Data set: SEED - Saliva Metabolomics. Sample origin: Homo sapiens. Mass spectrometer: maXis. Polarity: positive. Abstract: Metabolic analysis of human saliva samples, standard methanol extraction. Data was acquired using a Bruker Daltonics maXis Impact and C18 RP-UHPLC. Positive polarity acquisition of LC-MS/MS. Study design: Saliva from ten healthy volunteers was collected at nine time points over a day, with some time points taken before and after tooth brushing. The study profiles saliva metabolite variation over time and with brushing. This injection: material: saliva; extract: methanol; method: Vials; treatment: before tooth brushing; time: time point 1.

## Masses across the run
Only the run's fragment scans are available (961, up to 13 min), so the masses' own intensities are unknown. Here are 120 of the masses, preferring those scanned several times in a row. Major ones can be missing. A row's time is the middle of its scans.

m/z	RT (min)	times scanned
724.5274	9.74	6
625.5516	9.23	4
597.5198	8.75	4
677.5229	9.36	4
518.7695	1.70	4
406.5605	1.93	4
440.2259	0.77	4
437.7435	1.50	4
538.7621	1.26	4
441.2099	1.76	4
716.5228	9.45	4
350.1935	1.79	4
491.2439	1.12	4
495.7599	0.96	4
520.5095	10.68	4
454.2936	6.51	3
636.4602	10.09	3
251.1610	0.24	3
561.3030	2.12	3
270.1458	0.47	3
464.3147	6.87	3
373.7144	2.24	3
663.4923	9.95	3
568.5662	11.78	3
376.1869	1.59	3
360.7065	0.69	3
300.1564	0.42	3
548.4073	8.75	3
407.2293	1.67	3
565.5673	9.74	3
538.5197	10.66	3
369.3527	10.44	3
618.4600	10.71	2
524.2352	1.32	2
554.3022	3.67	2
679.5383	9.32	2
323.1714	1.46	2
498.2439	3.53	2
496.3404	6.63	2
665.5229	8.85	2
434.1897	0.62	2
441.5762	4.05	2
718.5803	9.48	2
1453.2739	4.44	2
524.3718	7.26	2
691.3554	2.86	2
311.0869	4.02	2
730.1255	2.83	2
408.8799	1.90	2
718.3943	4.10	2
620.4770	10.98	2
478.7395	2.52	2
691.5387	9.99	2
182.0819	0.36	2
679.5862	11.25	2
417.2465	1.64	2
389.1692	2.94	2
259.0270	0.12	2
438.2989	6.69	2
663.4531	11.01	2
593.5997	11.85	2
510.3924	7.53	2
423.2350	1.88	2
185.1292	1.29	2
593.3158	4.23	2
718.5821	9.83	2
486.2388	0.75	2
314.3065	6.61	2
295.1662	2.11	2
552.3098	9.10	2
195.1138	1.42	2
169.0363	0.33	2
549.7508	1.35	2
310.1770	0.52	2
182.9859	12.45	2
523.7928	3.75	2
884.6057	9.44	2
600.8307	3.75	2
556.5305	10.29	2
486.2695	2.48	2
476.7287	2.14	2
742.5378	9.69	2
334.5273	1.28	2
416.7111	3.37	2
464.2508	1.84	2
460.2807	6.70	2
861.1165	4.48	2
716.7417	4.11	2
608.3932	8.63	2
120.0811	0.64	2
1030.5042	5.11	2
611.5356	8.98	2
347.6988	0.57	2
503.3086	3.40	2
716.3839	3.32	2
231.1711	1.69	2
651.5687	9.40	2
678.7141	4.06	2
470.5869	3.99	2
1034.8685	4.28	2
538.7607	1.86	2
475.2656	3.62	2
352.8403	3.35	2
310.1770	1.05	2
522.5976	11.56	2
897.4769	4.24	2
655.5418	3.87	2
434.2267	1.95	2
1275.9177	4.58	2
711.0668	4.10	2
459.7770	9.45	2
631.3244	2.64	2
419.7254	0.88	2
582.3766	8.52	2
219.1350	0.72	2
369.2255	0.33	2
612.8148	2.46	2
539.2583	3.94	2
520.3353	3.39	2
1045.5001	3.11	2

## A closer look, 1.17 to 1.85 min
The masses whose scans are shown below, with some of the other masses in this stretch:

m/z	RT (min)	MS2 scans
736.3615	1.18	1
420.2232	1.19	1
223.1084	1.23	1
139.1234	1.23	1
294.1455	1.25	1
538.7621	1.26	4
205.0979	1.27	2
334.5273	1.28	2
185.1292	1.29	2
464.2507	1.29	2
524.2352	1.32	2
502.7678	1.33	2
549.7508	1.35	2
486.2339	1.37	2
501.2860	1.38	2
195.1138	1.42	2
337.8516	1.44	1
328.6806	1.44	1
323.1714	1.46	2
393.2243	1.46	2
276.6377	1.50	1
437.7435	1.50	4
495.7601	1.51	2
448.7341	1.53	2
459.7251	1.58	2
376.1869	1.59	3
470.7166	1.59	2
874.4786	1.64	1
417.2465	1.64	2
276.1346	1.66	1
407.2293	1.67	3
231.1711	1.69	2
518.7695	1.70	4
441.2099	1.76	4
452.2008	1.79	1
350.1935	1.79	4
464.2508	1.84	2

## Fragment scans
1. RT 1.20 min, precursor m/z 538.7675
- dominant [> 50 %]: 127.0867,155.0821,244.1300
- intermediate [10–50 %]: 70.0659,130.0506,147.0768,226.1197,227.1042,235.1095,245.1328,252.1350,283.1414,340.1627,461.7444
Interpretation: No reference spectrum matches. No formula scored well. Fragments with one fitting formula: 130.0506 C5H8NO3+, 70.0659 C4H8N+. Possible markers: 70.0659 (proline immonium).

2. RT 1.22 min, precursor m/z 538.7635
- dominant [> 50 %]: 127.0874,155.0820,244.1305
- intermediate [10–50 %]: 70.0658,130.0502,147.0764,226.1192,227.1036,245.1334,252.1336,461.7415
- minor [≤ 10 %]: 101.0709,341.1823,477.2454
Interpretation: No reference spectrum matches. No formula scored well. Fragments with one fitting formula: 147.0764 C5H11N2O3+, 130.0502 C5H8NO3+, 101.0709 C4H9N2O+, 70.0658 C4H8N+. Possible markers: 70.0658 (proline immonium).

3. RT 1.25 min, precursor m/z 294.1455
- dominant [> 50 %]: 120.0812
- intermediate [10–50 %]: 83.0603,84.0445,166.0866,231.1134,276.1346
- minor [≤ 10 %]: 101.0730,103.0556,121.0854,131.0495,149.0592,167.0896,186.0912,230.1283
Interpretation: Likely Gln-Phe, NC(=O)CCC(N)C(=O)NC(Cc1ccccc1)C(=O)O or a close isomer (C14H19N3O4, [M+H]+). (p = 0.75). Class: Carboxylic acids and derivatives.
Peaks: 83.0603: C4H7N2+; 84.0445: C4H6NO+; 120.0812: C8H10N+; 166.0866: C9H12NO2+; 186.0912: C12H12NO+; 230.1283: C13H16N3O+; 231.1134: C13H15N2O2+; 276.1346: C14H18N3O3+

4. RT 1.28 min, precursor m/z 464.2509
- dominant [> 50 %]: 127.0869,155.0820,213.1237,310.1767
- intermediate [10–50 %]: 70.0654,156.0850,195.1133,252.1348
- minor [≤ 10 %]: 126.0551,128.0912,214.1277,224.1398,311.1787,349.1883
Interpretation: Likely NCC(=O)N1CCCC1C(=O)N1CCCC1C(=O)N1CCCC1C(=O)N1CCCC1C(=O)O or a close isomer (C22H33N5O6, [M+H]+). (p = 0.74). Class: Polypeptides.
Peaks: 70.0654: C4H8N+; 126.0551: C6H8NO2+; 127.0869: C6H11N2O+; 155.0820: C7H11N2O2+; 195.1133: C10H15N2O2+; 213.1237: C10H17N2O3+; 224.1398: C11H18N3O2+; 252.1348: C12H18N3O3+; 310.1767: C15H24N3O4+; 349.1883: C17H25N4O4+

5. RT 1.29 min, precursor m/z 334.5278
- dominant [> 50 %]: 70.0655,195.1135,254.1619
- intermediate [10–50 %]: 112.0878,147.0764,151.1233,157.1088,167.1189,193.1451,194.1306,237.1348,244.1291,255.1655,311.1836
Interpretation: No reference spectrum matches. No formula scored well. Fragments with one fitting formula: 70.0655 C4H8N+. Possible markers: 70.0655 (proline immonium).

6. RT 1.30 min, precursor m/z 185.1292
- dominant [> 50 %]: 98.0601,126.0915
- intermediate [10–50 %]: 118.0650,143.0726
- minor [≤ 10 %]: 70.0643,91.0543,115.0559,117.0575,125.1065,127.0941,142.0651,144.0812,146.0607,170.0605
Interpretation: Likely N-[3-(2-oxopyrrolidin-1-yl)propyl]acetamide, CC(=O)NCCCN1CCCC1=O (C9H16N2O2, [M+H]+). (p = 0.78). Class: Pyrrolidines.
Ranked candidates for C9H16N2O2 [M+H]+: N-[3-(2-oxopyrrolidin-1-yl)propyl]acetamide, CC(=O)NCCCN1CCCC1=O 0.78; none of these 0.22
Peaks: 70.0643: C4H8N+ pyrrolinium (proline/pyrrolidine immonium); 98.0601: C5H8NO+; 118.0650: C8H8N+; 125.1065: C7H13N2+; 126.0915: C7H12NO+ from *CCCN1CCCC1=O

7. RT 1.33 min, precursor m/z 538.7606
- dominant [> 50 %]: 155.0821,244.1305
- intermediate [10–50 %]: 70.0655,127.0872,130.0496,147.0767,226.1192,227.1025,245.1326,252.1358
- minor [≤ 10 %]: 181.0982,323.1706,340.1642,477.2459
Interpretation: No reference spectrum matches. No formula scored well. Fragments with one fitting formula: 70.0655 C4H8N+.

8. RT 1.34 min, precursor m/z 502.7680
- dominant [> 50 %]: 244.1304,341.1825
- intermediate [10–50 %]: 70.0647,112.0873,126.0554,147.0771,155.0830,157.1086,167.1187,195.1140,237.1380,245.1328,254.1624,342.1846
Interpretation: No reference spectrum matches. No formula scored well. Fragments with one fitting formula: 70.0647 C4H8N+. Possible markers: 70.0647 (proline immonium).

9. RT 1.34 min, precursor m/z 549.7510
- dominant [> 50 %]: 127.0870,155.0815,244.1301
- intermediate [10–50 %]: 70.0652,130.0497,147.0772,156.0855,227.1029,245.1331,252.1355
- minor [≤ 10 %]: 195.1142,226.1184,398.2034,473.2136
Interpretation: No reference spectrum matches. No formula scored well. Fragments with one fitting formula: 70.0652 C4H8N+. Possible markers: 70.0652 (proline immonium).

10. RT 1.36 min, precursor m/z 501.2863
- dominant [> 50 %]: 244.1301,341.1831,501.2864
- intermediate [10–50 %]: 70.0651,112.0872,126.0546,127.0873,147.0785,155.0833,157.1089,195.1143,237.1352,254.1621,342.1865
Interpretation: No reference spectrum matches. No formula scored well. Fragments with one fitting formula: 70.0651 C4H8N+. Possible markers: 70.0651 (proline immonium).

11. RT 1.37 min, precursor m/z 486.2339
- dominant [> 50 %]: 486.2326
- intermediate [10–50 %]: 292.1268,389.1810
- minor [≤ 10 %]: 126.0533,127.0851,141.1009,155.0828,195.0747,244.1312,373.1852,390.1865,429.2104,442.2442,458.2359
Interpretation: Elutes with scan 4, and together they fit one molecule, C22H33N5O6, as [M+H]+ there and [M+Na]+ here. Likely NCC(=O)N1CCCC1C(=O)N1CCCC1C(=O)N1CCCC1C(=O)N1CCCC1C(=O)O or a close isomer (C22H33N5O6, [M+Na]+). (p = 0.74). Class: Polypeptides.
Peaks: 126.0533: C4H9NNaO2+; 127.0851: C4H12N2NaO+; 141.1009: C5H14N2NaO+; 373.1852: C17H26N4NaO4+; 429.2104: C20H30N4NaO5+; 442.2442: C21H33N5NaO4+; 458.2359: C21H33N5NaO5+; 486.2326: C22H33N5NaO6+ (precursor)

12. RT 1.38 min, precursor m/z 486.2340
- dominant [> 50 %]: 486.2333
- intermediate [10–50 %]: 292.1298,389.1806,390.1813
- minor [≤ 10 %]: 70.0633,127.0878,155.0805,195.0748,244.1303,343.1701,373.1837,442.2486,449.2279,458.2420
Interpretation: Elutes with scan 4, and together they fit one molecule, C22H33N5O6, as [M+H]+ there and [M+Na]+ here. Likely NCC(=O)N1CCCC1C(=O)N1CCCC1C(=O)N1CCCC1C(=O)N1CCCC1C(=O)O or a close isomer (C22H33N5O6, [M+Na]+). (p = 0.75). Class: Polypeptides.
Peaks: 127.0878: C6H11N2O+; 195.0748: C7H12N2NaO3+; 373.1837: C17H26N4NaO4+; 458.2420: C21H33N5NaO5+; 486.2333: C22H33N5NaO6+ (precursor)

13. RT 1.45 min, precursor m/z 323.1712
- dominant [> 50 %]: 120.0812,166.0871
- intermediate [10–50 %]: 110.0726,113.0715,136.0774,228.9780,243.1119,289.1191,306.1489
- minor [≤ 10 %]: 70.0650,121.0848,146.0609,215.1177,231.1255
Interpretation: Likely formula C15H22N4O4 ([M+H]+, ion C15H23N4O4+). (p = 0.86).
Ranked candidates for C15H22N4O4 [M+H]+: NC(=O)NCCCC(N)C(=O)NC(Cc1ccccc1)C(=O)O (in silico) 0.21; none of these 0.79
Peaks: 70.0650: C4H8N+; 110.0726: C5H8N3+; 113.0715: C5H9N2O+; 120.0812: C8H10N+; 136.0774: C8H10NO+; 146.0609: C9H8NO+; 166.0871: C9H12NO2+; 215.1177: C13H15N2O+; 231.1255: C12H15N4O+; 243.1119: C14H15N2O2+

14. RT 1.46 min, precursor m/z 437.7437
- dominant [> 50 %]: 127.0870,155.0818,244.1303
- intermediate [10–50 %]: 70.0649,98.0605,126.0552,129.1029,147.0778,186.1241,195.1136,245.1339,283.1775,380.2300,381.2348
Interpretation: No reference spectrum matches. No formula scored well. Fragments with one fitting formula: 70.0649 C4H8N+. Possible markers: 70.0649 (proline immonium).

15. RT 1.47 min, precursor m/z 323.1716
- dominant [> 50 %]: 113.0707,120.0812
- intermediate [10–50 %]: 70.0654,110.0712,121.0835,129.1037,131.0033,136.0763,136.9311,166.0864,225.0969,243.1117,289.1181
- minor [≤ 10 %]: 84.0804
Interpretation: Ion formula probably C15H23N4O4+. (p = 0.52).
Peaks: 70.0654: C4H8N+; 84.0804: C5H10N+; 110.0712: C5H8N3+; 113.0707: C5H9N2O+; 120.0812: C8H10N+; 129.1037: C6H13N2O+; 136.0763: C8H10NO+; 166.0864: C9H12NO2+; 243.1117: C14H15N2O2+

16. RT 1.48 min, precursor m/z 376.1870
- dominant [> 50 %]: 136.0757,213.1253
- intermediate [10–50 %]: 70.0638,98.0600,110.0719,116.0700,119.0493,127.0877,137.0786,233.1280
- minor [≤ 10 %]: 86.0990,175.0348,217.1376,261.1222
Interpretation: Likely Tyr-Pro-Pro, NC(Cc1ccc(O)cc1)C(=O)N1CCCC1C(=O)N1CCCC1C(=O)O or a close isomer (C19H25N3O5, [M+H]+). (p = 0.71). Class: Polypeptides.
Peaks: 98.0600: C5H8NO+; 110.0719: C5H8N3+; 116.0700: C5H10NO2+; 119.0493: C8H7O+; 127.0877: C6H11N2O+; 136.0757: C8H10NO+; 175.0348: C5H7N2O5+; 213.1253: C10H17N2O3+; 233.1280: C13H17N2O2+; 261.1222: C14H17N2O3+

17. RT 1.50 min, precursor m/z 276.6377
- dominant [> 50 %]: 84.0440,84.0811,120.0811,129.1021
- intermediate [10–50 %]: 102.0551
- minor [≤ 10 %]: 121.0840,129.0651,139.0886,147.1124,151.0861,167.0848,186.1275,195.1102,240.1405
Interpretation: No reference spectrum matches. No formula scored well.

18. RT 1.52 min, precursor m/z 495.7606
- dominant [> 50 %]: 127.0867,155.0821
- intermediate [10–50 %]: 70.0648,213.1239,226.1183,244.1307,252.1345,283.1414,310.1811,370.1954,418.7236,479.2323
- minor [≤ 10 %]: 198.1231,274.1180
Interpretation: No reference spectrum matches. No formula scored well. Fragments with one fitting formula: 70.0648 C4H8N+. Possible markers: 70.0648 (proline immonium).

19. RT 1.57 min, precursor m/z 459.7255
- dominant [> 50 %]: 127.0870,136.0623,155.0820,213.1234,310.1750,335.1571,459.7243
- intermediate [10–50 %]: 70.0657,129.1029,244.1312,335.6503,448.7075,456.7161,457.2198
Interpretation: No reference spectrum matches. No formula scored well. Fragments with one fitting formula: 70.0657 C4H8N+. Possible markers: 70.0657 (proline immonium).

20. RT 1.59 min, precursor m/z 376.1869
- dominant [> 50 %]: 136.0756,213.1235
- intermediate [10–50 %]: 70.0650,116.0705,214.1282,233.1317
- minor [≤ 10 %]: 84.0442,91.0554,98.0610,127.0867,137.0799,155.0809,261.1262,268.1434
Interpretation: Likely Tyr-Pro-Pro, NC(Cc1ccc(O)cc1)C(=O)N1CCCC1C(=O)N1CCCC1C(=O)O or a close isomer (C19H25N3O5, [M+H]+). (p = 0.73). Class: Polypeptides.
Peaks: 70.0650: C4H8N+; 98.0610: C5H8NO+; 116.0705: C5H10NO2+; 136.0756: C8H10NO+; 213.1235: C10H17N2O3+; 233.1317: C18H17+

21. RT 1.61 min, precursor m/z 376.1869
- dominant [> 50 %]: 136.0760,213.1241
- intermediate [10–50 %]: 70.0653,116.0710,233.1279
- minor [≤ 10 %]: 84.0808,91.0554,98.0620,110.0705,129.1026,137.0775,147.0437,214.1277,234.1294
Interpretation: Likely Tyr-Pro-Pro, NC(Cc1ccc(O)cc1)C(=O)N1CCCC1C(=O)N1CCCC1C(=O)O or a close isomer (C19H25N3O5, [M+H]+). (p = 0.76). Class: Polypeptides.
Peaks: 70.0653: C4H8N+; 84.0808: C5H10N+; 91.0554: C7H7+; 110.0705: C5H8N3+; 116.0710: C5H10NO2+; 129.1026: C6H13N2O+; 136.0760: C8H10NO+; 147.0437: C9H7O2+; 213.1241: C10H17N2O3+; 233.1279: C13H17N2O2+

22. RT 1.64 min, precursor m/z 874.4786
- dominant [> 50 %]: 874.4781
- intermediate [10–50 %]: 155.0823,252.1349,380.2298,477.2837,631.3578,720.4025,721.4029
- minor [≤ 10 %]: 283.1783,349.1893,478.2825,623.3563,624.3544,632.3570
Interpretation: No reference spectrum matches. No formula scored well.

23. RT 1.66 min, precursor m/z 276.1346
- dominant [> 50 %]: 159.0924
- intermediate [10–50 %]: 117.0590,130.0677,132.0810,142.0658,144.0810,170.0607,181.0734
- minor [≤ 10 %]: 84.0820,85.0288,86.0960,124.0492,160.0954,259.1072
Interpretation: Tentatively tryptophylalanine, CC(NC(=O)C(N)Cc1c[nH]c2ccccc12)C(=O)O or a related isomer (C14H17N3O3, [M+H]+). (p = 0.66). Class: Carboxylic acids and derivatives.
Peaks: 84.0820: C5H10N+; 85.0288: C4H5O2+; 86.0960: C5H12N+; 132.0810: C9H10N+; 142.0658: C10H8N+; 144.0810: C10H10N+; 159.0924: C10H11N2+; 170.0607: C11H8NO+; 259.1072: C14H15N2O3+

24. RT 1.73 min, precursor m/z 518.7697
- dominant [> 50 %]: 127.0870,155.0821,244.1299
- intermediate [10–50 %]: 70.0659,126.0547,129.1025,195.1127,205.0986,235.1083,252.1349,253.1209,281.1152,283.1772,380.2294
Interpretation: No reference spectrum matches. No formula scored well. Fragments with one fitting formula: 70.0659 C4H8N+. Possible markers: 70.0659 (proline immonium).

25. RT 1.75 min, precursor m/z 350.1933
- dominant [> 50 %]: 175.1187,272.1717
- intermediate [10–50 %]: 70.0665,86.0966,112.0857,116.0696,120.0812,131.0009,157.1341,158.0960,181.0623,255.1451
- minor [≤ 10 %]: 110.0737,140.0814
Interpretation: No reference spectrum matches. No formula scored well. Fragments with one fitting formula: 120.0812 C8H10N+, 86.0966 C5H12N+, 70.0665 C4H8N+. Possible markers: 86.0966 (leucine or isoleucine immonium), 70.0665 (proline immonium).

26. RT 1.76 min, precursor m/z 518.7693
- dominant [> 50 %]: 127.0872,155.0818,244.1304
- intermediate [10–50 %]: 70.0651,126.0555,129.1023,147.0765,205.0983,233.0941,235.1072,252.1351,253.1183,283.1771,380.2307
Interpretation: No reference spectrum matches. No formula scored well. Fragments with one fitting formula: 147.0765 C5H11N2O3+, 70.0651 C4H8N+. Possible markers: 70.0651 (proline immonium).

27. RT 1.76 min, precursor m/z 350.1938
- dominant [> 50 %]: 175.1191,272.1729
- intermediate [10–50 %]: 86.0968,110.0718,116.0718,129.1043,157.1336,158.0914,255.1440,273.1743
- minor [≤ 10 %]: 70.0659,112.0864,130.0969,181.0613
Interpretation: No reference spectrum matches. No formula scored well. Fragments with one fitting formula: 130.0969 C5H12N3O+, 116.0718 C5H10NO2+, 86.0968 C5H12N+, 70.0659 C4H8N+. Possible markers: 86.0968 (leucine or isoleucine immonium).

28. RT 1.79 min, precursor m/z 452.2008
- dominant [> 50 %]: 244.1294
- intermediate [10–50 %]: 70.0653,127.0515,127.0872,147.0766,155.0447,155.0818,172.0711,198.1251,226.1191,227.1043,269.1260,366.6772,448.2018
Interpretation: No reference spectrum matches. Candidate ion formulas, none certain: C25H30N3O3S+ 0.26. Fragments with one fitting formula: 172.0711 C6H10N3O3+, 70.0653 C4H8N+. Possible markers: 70.0653 (proline immonium).

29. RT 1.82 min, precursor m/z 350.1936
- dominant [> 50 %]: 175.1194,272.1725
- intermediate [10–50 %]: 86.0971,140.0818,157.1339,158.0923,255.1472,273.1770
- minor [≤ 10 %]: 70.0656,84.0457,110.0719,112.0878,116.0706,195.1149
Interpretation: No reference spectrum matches. No formula scored well. Fragments with one fitting formula: 116.0706 C5H10NO2+, 86.0971 C5H12N+, 84.0457 C4H6NO+, 70.0656 C4H8N+. Possible markers: 86.0971 (leucine or isoleucine immonium).

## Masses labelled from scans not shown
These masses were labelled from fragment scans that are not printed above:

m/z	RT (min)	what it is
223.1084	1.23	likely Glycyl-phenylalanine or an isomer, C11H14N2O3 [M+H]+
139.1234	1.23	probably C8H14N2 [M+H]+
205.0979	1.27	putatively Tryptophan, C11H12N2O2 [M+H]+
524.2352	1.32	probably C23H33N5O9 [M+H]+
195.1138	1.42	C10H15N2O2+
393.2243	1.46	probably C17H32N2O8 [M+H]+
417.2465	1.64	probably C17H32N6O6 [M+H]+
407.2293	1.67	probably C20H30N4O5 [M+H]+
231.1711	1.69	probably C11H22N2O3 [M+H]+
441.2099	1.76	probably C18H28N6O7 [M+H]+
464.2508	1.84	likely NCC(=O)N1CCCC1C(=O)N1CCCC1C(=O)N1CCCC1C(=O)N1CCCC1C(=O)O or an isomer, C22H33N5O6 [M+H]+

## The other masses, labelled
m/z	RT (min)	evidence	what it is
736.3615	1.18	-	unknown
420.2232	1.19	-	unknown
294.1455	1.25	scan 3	likely Gln-Phe or an isomer, C14H19N3O4 [M+H]+
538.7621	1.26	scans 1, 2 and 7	unknown
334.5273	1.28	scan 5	unknown
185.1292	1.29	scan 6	likely N-[3-(2-oxopyrrolidin-1-yl)propyl]acetamide, C9H16N2O2 [M+H]+
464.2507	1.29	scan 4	likely NCC(=O)N1CCCC1C(=O)N1CCCC1C(=O)N1CCCC1C(=O)N1CCCC1C(=O)O or an isomer, C22H33N5O6 [M+H]+
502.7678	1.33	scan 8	unknown
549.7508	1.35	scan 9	unknown
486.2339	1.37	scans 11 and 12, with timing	probably [M+Na]+ of the molecule that gives 464.2507 (C22H33N5O6)
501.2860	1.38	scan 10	unknown
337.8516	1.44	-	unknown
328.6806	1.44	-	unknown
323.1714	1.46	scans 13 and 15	probably C15H22N4O4 [M+H]+
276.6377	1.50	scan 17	unknown
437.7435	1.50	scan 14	unknown
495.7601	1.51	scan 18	unknown
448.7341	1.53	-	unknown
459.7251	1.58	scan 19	unknown
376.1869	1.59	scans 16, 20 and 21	likely Tyr-Pro-Pro or an isomer, C19H25N3O5 [M+H]+
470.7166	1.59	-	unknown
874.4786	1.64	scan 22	unknown
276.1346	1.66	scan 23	tentatively tryptophylalanine or an isomer, C14H17N3O3 [M+H]+
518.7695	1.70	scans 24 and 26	unknown
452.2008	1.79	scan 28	unknown
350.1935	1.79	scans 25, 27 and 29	unknown

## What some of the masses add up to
- At 1.29 min, 2 masses probably come from one molecule, likely NCC(=O)N1CCCC1C(=O)N1CCCC1C(=O)N1CCCC1C(=O)N1CCCC1C(=O)O or an isomer (C22H33N5O6): 464.2507 [M+H]+ and 486.2339 [M+Na]+.